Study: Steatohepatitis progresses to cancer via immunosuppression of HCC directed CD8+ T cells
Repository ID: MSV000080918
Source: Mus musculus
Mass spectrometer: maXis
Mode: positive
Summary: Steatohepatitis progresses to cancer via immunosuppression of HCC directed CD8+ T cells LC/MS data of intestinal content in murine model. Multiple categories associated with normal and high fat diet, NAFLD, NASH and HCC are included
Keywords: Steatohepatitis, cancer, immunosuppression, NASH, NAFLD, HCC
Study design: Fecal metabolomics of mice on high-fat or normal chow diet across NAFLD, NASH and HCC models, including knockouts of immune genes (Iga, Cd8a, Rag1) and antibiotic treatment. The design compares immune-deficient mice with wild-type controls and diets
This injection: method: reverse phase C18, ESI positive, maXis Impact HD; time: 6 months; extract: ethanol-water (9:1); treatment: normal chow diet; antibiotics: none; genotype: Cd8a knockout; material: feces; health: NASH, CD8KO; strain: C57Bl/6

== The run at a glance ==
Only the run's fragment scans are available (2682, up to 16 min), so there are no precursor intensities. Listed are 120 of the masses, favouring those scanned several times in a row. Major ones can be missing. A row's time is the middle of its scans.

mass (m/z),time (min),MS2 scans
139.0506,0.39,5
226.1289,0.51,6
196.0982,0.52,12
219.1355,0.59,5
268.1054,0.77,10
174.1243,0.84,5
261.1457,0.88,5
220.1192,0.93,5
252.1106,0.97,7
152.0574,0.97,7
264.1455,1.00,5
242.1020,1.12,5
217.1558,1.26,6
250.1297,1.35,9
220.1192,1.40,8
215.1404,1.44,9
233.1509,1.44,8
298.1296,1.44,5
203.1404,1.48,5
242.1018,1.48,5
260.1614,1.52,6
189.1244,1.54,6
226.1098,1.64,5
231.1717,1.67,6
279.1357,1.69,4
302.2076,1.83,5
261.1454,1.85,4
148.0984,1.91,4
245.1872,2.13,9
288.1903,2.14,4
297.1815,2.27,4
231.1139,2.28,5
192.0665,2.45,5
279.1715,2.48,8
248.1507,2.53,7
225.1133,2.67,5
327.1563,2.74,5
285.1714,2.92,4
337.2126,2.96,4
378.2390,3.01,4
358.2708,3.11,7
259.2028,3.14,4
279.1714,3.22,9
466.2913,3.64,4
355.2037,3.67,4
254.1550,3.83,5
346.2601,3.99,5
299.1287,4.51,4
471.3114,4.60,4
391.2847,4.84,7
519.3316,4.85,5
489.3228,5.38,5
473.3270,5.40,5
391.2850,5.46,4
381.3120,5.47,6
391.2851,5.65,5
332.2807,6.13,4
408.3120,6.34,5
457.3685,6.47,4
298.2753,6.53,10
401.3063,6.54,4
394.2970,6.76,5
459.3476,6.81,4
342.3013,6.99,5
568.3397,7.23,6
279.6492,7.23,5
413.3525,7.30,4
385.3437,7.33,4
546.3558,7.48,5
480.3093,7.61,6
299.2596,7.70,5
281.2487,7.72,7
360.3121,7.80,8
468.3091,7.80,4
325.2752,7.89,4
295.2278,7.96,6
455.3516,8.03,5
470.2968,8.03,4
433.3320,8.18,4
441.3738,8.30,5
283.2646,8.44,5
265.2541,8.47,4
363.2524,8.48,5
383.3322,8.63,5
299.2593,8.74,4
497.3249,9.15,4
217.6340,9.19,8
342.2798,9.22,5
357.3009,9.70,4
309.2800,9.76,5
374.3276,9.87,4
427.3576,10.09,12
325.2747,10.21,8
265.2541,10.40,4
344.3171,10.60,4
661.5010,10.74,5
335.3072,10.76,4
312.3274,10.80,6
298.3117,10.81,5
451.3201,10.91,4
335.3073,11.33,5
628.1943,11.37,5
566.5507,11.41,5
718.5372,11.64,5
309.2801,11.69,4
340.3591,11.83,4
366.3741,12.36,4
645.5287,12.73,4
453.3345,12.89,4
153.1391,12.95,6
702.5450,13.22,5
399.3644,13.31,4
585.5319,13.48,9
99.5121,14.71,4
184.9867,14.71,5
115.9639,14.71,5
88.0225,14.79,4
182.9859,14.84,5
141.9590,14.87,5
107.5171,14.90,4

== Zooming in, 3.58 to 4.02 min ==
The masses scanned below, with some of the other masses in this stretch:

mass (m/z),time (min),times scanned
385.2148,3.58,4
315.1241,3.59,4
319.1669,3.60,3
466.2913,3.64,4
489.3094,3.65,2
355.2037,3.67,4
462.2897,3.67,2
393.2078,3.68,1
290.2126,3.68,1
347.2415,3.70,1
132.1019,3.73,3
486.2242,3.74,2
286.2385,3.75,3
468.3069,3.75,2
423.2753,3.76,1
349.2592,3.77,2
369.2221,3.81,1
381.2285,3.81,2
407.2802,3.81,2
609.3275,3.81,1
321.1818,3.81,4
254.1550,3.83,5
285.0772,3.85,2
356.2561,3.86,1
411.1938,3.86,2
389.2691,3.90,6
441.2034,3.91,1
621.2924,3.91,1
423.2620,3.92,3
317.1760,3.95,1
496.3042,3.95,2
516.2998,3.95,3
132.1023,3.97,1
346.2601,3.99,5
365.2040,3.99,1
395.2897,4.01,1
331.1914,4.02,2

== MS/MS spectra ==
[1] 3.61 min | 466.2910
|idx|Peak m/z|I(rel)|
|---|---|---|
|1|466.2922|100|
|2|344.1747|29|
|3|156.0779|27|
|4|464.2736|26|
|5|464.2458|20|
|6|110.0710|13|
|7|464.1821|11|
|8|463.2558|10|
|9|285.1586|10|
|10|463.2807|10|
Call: No confident formula. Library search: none.

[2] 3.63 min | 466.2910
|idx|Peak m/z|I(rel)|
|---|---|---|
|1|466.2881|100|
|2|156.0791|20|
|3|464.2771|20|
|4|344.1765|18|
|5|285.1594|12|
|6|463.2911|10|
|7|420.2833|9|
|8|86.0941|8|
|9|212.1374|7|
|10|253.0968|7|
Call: Neutral losses: CH2O2 to 420.2833. No confident formula. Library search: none.

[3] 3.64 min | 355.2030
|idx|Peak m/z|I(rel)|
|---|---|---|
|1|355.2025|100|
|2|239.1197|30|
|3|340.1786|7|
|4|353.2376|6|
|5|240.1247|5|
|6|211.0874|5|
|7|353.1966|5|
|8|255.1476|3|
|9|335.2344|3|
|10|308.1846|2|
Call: Tentative composition C21H27N2O3+. (p = 0.61).
Peaks: 211.0874 = C13H11N2O+ | 239.1197 = C15H15N2O+ | 255.1476 = C16H19N2O+ | 355.2025 = C21H27N2O3+ precursor

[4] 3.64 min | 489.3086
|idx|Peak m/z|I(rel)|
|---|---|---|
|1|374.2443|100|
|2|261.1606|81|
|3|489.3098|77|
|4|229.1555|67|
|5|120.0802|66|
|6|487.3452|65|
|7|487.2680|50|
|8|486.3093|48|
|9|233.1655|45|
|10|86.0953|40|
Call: Tentative composition C26H41N4O5+. (p = 0.83).
Peaks: 86.0953 = C5H12N+ | 120.0802 = C8H10N+ | 229.1555 = C11H21N2O3+ | 233.1655 = C14H21N2O+ | 261.1606 = C15H21N2O2+ | 374.2443 = C21H32N3O3+ | 489.3098 = C26H41N4O5+ precursor

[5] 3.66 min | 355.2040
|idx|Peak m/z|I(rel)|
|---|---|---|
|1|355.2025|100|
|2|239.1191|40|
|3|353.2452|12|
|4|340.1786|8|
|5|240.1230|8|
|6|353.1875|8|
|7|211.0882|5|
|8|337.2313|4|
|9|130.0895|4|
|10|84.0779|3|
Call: Tentative composition C21H27N2O3+. A better scan would help confirm this. (p = 0.72).
Peaks: 211.0882 = C13H11N2O+ | 239.1191 = C15H15N2O+ | 355.2025 = C21H27N2O3+ precursor

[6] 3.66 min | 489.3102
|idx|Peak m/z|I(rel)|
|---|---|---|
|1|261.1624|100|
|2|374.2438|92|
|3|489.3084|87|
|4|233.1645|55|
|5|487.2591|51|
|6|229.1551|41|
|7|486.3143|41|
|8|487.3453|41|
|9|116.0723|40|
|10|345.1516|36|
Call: Tentative composition C26H41N4O5+. (p = 0.58).
Peaks: 229.1551 = C11H21N2O3+ | 233.1645 = C14H21N2O+ | 374.2438 = C21H32N3O3+ | 489.3084 = C26H41N4O5+ precursor

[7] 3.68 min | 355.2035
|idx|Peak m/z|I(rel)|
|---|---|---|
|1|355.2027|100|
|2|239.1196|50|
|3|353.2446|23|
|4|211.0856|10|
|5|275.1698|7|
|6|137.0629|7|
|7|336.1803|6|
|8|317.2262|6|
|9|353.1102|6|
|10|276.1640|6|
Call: Tentative composition C21H27N2O3+. A better scan would help confirm this.

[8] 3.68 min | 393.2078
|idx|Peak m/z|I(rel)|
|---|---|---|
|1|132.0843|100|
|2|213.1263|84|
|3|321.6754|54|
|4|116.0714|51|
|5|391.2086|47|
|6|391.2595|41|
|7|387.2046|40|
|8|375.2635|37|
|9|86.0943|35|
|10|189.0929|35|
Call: Small ions: 116.0714 C5H10NO2+. No confident formula. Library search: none.

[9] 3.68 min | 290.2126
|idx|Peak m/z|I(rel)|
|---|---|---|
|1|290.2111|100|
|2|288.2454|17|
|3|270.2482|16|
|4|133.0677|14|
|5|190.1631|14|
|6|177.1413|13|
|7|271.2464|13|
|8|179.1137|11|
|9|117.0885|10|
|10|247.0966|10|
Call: Composition C18H28NO2+; not identified further. A better scan would help confirm this.

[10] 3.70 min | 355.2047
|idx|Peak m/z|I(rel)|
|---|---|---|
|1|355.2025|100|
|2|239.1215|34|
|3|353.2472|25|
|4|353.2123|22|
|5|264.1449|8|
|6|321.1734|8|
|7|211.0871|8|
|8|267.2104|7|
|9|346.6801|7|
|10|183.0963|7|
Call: Tentative composition C21H27N2O3+. A better scan would help confirm this.

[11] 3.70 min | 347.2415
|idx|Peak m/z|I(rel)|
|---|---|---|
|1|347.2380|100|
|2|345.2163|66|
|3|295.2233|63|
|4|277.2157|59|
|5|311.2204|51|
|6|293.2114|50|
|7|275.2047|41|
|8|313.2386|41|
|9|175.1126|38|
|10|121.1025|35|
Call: Neutral losses: 2 H2O to 311.2204, 3 H2O to 293.2114. Small ions: 121.1025 C9H13+. No confident formula. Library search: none.

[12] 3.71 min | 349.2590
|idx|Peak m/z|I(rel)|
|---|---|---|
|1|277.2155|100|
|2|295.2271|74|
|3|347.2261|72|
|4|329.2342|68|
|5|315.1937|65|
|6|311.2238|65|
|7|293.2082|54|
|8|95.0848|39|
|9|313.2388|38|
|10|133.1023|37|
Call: Tentative composition C18H37O6+.

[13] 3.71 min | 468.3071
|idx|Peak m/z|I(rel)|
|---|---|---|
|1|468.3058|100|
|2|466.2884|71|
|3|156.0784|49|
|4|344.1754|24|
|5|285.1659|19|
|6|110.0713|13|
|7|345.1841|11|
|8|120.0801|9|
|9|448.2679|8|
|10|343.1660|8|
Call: Tentative composition C24H42N3O6+. A better scan would help confirm this.

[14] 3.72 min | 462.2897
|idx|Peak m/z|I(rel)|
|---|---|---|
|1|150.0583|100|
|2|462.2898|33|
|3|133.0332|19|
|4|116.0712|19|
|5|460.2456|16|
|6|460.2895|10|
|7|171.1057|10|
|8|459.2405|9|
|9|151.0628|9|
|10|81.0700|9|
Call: Small ions: 116.0712 C5H10NO2+, 81.0700 C6H9+. No confident formula. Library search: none.

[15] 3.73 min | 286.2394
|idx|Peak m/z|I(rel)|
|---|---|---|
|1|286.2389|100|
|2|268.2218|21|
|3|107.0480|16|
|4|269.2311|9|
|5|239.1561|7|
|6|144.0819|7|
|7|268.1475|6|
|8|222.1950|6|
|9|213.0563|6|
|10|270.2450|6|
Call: Tentative composition C16H32NO3+. A better scan would help confirm this.

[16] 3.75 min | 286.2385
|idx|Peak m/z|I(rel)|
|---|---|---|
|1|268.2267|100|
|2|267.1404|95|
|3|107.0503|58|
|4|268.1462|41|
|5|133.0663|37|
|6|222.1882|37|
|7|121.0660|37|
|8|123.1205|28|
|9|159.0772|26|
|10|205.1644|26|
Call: Neutral losses: H2O to 268.2267. No confident formula. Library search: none.

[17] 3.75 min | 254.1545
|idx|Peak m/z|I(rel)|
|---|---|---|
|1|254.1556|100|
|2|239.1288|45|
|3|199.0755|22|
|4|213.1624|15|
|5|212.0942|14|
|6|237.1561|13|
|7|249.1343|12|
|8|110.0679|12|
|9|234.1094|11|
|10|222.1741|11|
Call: Likely formula C17H19NO ([M+H]+, ion C17H20NO+).

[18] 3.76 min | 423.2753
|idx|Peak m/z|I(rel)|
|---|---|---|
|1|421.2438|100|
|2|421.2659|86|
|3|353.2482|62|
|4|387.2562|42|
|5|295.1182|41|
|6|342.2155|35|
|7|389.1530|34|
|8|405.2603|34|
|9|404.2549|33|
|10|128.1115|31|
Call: Tentative composition C24H39O6+. A better scan would help confirm this.

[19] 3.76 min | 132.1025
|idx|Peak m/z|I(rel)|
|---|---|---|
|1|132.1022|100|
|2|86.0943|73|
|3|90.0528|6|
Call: Tentative composition C6H14NO2+. A better scan would help confirm this.

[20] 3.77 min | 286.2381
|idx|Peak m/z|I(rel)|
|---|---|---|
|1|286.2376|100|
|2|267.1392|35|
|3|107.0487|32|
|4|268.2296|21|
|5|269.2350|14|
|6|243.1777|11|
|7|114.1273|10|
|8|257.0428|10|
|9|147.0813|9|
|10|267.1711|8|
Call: Tentative composition C16H32NO3+.

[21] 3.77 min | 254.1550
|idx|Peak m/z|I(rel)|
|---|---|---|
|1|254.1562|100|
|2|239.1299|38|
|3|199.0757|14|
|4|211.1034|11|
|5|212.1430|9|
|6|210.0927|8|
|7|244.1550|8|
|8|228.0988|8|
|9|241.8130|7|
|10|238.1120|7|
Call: Tentative composition C17H20NO+.

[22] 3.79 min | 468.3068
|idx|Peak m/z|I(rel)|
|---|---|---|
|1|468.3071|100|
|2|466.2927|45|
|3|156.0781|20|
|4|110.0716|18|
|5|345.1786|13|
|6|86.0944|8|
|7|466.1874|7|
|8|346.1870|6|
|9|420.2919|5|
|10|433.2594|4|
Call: Tentative composition C24H42N3O6+. A better scan would help confirm this.

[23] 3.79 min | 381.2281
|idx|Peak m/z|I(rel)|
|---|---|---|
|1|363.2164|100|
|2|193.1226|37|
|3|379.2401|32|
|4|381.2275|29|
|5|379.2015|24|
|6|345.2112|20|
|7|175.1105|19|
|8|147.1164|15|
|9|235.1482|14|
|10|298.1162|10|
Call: Tentative composition C21H33O6+. A better scan would help confirm this. (p = 0.80).
Peaks: 147.1164 = C11H15+ | 193.1226 = C12H17O2+ | 235.1482 = C18H19+ | 363.2164 = C21H31O5+ (H2O lost) | 381.2275 = C21H33O6+ precursor

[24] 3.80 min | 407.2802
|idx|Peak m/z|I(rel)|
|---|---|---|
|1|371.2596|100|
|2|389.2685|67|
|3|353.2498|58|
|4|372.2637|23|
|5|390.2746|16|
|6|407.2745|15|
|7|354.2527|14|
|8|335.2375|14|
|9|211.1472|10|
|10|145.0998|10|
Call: Composition C24H39O5+; not identified further. (p = 1.00). Likely class: Steroids and steroid derivatives.
Peaks: 211.1472 = C16H19+ | 335.2375 = C24H31O+ | 353.2498 = C24H33O2+ (3 H2O lost) | 371.2596 = C24H35O3+ (2 H2O lost) | 389.2685 = C24H37O4+ (H2O lost)

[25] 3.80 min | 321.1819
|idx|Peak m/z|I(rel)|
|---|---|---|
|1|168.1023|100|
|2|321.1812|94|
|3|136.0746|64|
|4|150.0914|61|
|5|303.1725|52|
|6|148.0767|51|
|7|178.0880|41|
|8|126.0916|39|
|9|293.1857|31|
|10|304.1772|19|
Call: Likely formula C17H24N2O4 ([M+H]+, ion C17H25N2O4+). (p = 0.82).
Peaks: 126.0916 = C7H12NO+ | 148.0767 = C9H10NO+ | 150.0914 = C9H12NO+ | 168.1023 = C9H14NO2+ | 178.0880 = C10H12NO2+ | 293.1857 = C16H25N2O3+ (CO lost) | 303.1725 = C17H23N2O3+ (H2O lost) | 321.1812 = C17H25N2O4+ precursor

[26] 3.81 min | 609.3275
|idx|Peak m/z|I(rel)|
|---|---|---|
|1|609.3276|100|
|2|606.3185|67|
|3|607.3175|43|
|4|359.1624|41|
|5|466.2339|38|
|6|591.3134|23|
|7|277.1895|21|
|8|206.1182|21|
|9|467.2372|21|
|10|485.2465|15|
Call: Likely formula C33H44N4O7 ([M+H]+, ion C33H45N4O7+). (p = 0.90). Likely class: Tetrapyrroles and derivatives. A better scan would help confirm this.
Peaks: 206.1182 = C12H16NO2+ | 466.2339 = C26H32N3O5+ | 467.2372 = C30H31N2O3+ | 485.2465 = C30H33N2O4+ | 609.3276 = C33H45N4O7+ precursor

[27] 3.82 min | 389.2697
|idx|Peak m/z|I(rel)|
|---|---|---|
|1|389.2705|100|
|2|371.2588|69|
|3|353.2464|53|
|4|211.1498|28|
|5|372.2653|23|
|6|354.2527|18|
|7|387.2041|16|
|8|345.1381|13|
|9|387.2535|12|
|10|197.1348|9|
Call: Composition C24H37O4+; not identified further. (p = 0.99). Likely class: Steroids and steroid derivatives.
Peaks: 211.1498 = C16H19+ | 353.2464 = C24H33O2+ (2 H2O lost) | 371.2588 = C24H35O3+ (H2O lost) | 389.2705 = C24H37O4+ precursor
Chance of each structure for C24H36O4 [M+H]+: 3,12-Diketocholanic acid, CC(CCC(=O)O)C1CCC2C3CCC4CC(=O)CCC4(C)C3CC(=O)C12C (0.13) | not listed (0.87)

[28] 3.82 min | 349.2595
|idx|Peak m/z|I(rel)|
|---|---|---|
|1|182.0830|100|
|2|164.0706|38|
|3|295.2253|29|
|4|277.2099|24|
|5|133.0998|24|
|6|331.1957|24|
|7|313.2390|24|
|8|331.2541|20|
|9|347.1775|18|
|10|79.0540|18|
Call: Tentative composition C18H37O6+. A better scan would help confirm this. Some main peaks are unassigned, so the spectrum may be mixed.

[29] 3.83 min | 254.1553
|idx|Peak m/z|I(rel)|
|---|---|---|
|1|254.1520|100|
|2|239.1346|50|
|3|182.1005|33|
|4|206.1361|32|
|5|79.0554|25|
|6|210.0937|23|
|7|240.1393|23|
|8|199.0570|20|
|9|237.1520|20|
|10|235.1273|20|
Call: Small ions: 79.0554 C6H7+. No confident formula. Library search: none.

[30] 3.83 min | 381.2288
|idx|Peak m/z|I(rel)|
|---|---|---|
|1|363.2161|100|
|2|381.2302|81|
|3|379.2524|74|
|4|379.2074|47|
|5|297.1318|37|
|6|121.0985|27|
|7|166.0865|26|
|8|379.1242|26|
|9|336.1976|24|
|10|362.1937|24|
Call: Composition C21H33O6+; not identified further. A better scan would help confirm this. Some main peaks are unassigned, so the spectrum may be mixed.

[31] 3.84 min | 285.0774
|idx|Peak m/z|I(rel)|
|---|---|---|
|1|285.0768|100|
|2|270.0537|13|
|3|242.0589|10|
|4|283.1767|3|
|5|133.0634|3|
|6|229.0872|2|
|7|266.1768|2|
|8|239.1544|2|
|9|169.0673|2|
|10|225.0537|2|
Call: Likely formula C16H12O5 ([M+H]+, ion C16H13O5+). (p = 0.87). Likely class: Flavonoids.
Peaks: 225.0537 = C14H9O3+ (C2H4O2 lost) | 229.0872 = C14H13O3+ (C2O2 lost) | 285.0768 = C16H13O5+ precursor
Chance of each structure for C16H12O5 [M+H]+: Glycitein, COc1cc2c(=O)c(-c3ccc(O)cc3)coc2cc1O (0.10) | biochanin A, COc1ccc(-c2coc3cc(O)cc(O)c3c2=O)cc1 (0.04) | Prunetin, COc1cc(O)c2c(=O)c(-c3ccc(O)cc3)coc2c1 (0.03) | 6-hydroxy-2-(4-hydroxy-3-methoxyphenyl)-4H-chromen-4-one, COc1cc(-c2cc(=O)c3cc(O)ccc3o2)ccc1O (0.03) | not listed (0.80)

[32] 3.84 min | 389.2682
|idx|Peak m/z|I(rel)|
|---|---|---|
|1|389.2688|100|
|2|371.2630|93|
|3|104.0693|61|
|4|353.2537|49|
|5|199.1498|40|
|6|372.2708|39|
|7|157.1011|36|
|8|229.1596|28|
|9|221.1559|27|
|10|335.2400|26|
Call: Tentative composition C24H37O4+.

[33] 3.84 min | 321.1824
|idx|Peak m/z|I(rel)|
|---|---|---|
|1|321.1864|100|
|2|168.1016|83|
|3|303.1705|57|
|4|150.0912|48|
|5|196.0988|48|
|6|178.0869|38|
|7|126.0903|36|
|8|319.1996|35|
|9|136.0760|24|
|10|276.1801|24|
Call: Neutral losses: H2O to 303.1705. Formula candidates: C17H25N2O4+, score 0.44. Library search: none.

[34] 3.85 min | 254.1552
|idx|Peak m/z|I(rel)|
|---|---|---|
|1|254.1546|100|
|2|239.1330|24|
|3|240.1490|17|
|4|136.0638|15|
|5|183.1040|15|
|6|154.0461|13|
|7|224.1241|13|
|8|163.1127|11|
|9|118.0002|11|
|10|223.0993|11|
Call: Tentative composition C17H20NO+. A better scan would help confirm this.

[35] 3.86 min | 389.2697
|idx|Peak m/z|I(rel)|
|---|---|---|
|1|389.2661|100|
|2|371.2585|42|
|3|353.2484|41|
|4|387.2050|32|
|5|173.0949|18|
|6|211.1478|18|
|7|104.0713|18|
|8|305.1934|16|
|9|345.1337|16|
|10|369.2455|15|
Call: Neutral losses: H2O to 371.2585, 2 H2O to 353.2484. Small ions: 104.0713 C4H10NO2+. No confident formula. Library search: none.

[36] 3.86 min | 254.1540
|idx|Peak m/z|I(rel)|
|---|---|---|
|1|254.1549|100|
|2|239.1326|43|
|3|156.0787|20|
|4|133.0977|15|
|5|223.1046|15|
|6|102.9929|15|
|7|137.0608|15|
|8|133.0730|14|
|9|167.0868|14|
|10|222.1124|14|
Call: Tentative composition C17H20NO+. A better scan would help confirm this.

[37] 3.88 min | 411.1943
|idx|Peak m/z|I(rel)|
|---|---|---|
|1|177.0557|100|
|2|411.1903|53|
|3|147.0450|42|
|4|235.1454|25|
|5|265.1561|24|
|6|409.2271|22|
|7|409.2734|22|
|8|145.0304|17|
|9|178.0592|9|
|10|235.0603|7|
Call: Tentative composition C23H27N2O5+. (p = 0.56).
Peaks: 147.0450 = C9H7O2+ | 177.0557 = C10H9O3+ | 235.0603 = C12H11O5+ | 235.1454 = C13H19N2O2+ | 265.1561 = C14H21N2O3+ | 411.1903 = C23H27N2O5+ precursor
Chance of each structure for C23H26N2O5 [M+H]+: COc1cc(C=CC(=O)NCCCCNC(=O)C=Cc2ccc(O)cc2)ccc1O (0.38) | not listed (0.62)

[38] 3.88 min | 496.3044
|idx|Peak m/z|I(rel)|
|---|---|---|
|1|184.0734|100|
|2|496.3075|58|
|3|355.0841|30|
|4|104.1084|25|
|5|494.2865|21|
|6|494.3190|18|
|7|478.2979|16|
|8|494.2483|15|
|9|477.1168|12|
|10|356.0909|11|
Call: A weak lead: PC 15:0, C23H46NO8P, [M+H]+. (p = 0.58).
Peaks: 104.1084 = C5H14NO+ | 184.0734 = C5H15NO4P+ | 478.2979 = C23H45NO7P+ (H2O lost) | 496.3075 = C23H47NO8P+ precursor

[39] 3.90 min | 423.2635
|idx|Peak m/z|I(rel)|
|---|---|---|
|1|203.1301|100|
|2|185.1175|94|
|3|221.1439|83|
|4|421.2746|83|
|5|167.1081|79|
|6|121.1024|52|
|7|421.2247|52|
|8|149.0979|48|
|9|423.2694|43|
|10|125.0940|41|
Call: Small ions: 121.1024 C9H13+. No confident formula. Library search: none.

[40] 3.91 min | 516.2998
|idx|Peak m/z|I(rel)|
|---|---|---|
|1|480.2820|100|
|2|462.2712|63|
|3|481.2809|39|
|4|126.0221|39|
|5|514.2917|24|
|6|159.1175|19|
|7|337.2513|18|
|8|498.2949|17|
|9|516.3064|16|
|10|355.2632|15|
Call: [M+H]+ of C26H45NO7S; best candidate, uncertain: taurohyocholic acid, CC(CCC(=O)NCCS(=O)(=O)O)C1CCC2C3C(O)C(O)C4CC(O)CCC4(C)C3CCC12C. (p = 0.52). Likely class: Steroids and steroid derivatives.
Peaks: 126.0221 = C2H8NO3S+ | 159.1175 = C12H15+ | 337.2513 = C24H33O+ | 355.2632 = C24H35O2+ | 462.2712 = C26H40NO4S+ (3 H2O lost) | 480.2820 = C26H42NO5S+ (2 H2O lost)
Chance of each structure for C26H45NO7S [M+H]+: taurohyocholic acid, CC(CCC(=O)NCCS(=O)(=O)O)C1CCC2C3C(O)C(O)C4CC(O)CCC4(C)C3CCC12C (0.52) | CC(CCC(=O)NCCS(=O)(=O)O)C1CCC2C3CC(O)C4CC(O)CCC4(C)C3CC(O)C12C (0.07) | CC(CCC(=O)NCCS(=O)(=O)O)C1CCC2C3(O)CCC4CC(O)CCC4(C)C3CC(O)C12C (0.05) | not listed (0.36)

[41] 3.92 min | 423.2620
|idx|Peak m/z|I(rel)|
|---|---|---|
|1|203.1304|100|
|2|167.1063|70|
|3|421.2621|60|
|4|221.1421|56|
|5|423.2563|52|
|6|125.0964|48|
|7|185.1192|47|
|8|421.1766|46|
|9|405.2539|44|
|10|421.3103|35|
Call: Neutral losses: H2O to 405.2539. No confident formula. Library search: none.

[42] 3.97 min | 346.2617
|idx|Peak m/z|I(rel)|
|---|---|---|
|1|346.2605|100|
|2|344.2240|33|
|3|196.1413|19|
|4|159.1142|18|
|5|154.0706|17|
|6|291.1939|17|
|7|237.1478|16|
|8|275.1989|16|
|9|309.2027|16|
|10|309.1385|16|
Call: Tentative composition C18H36NO5+. A better scan would help confirm this. Some main peaks are unassigned, so the spectrum may be mixed.

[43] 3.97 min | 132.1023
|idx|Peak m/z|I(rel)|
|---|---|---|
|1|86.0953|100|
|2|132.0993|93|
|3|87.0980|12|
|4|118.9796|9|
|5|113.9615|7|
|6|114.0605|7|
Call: Small ions: 86.0953 C5H12N+. Commonly read as 86.0953 (leucine or isoleucine immonium), though other structures fit. Formula candidates: C6H14NO2+, score 0.26. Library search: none.

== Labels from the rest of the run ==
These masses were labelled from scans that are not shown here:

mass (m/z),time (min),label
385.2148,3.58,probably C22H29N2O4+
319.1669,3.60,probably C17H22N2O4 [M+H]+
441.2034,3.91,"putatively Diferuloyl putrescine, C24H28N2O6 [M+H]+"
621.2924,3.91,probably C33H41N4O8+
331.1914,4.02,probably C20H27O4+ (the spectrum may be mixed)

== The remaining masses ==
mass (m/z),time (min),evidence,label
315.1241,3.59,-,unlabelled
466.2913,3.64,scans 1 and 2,unlabelled
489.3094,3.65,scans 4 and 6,tentatively C26H41N4O5+
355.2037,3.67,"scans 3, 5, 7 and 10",tentatively C21H27N2O3+
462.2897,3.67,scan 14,unlabelled
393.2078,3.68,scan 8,unlabelled
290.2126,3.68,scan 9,probably C18H28NO2+
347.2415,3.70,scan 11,unlabelled
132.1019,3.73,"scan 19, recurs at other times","tentatively C6H14NO2+ (perhaps background, or a peak's tail)"
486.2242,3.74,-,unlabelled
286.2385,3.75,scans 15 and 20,tentatively C16H32NO3+
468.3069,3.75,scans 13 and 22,tentatively C24H42N3O6+
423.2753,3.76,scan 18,tentatively C24H39O6+
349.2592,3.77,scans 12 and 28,tentatively C18H37O6+
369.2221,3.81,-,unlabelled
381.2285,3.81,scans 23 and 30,tentatively C21H33O6+
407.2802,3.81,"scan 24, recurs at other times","C24H39O5+ (perhaps background, or a peak's tail)"
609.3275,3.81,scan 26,probably C33H44N4O7 [M+H]+
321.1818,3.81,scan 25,probably C17H24N2O4 [M+H]+
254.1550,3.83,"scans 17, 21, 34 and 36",probably C17H19NO [M+H]+
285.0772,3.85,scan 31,probably C16H12O5 [M+H]+
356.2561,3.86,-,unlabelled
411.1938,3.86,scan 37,tentatively C23H27N2O5+
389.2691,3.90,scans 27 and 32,C24H37O4+
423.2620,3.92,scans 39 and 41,unlabelled
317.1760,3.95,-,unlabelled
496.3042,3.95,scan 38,"tentatively PC 15:0, C23H46NO8P [M+H]+"
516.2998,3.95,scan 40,"tentatively taurohyocholic acid, C26H45NO7S [M+H]+"
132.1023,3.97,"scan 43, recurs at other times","unlabelled (perhaps background, or a peak's tail)"
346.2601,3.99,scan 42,tentatively C18H36NO5+ (the spectrum may be mixed)
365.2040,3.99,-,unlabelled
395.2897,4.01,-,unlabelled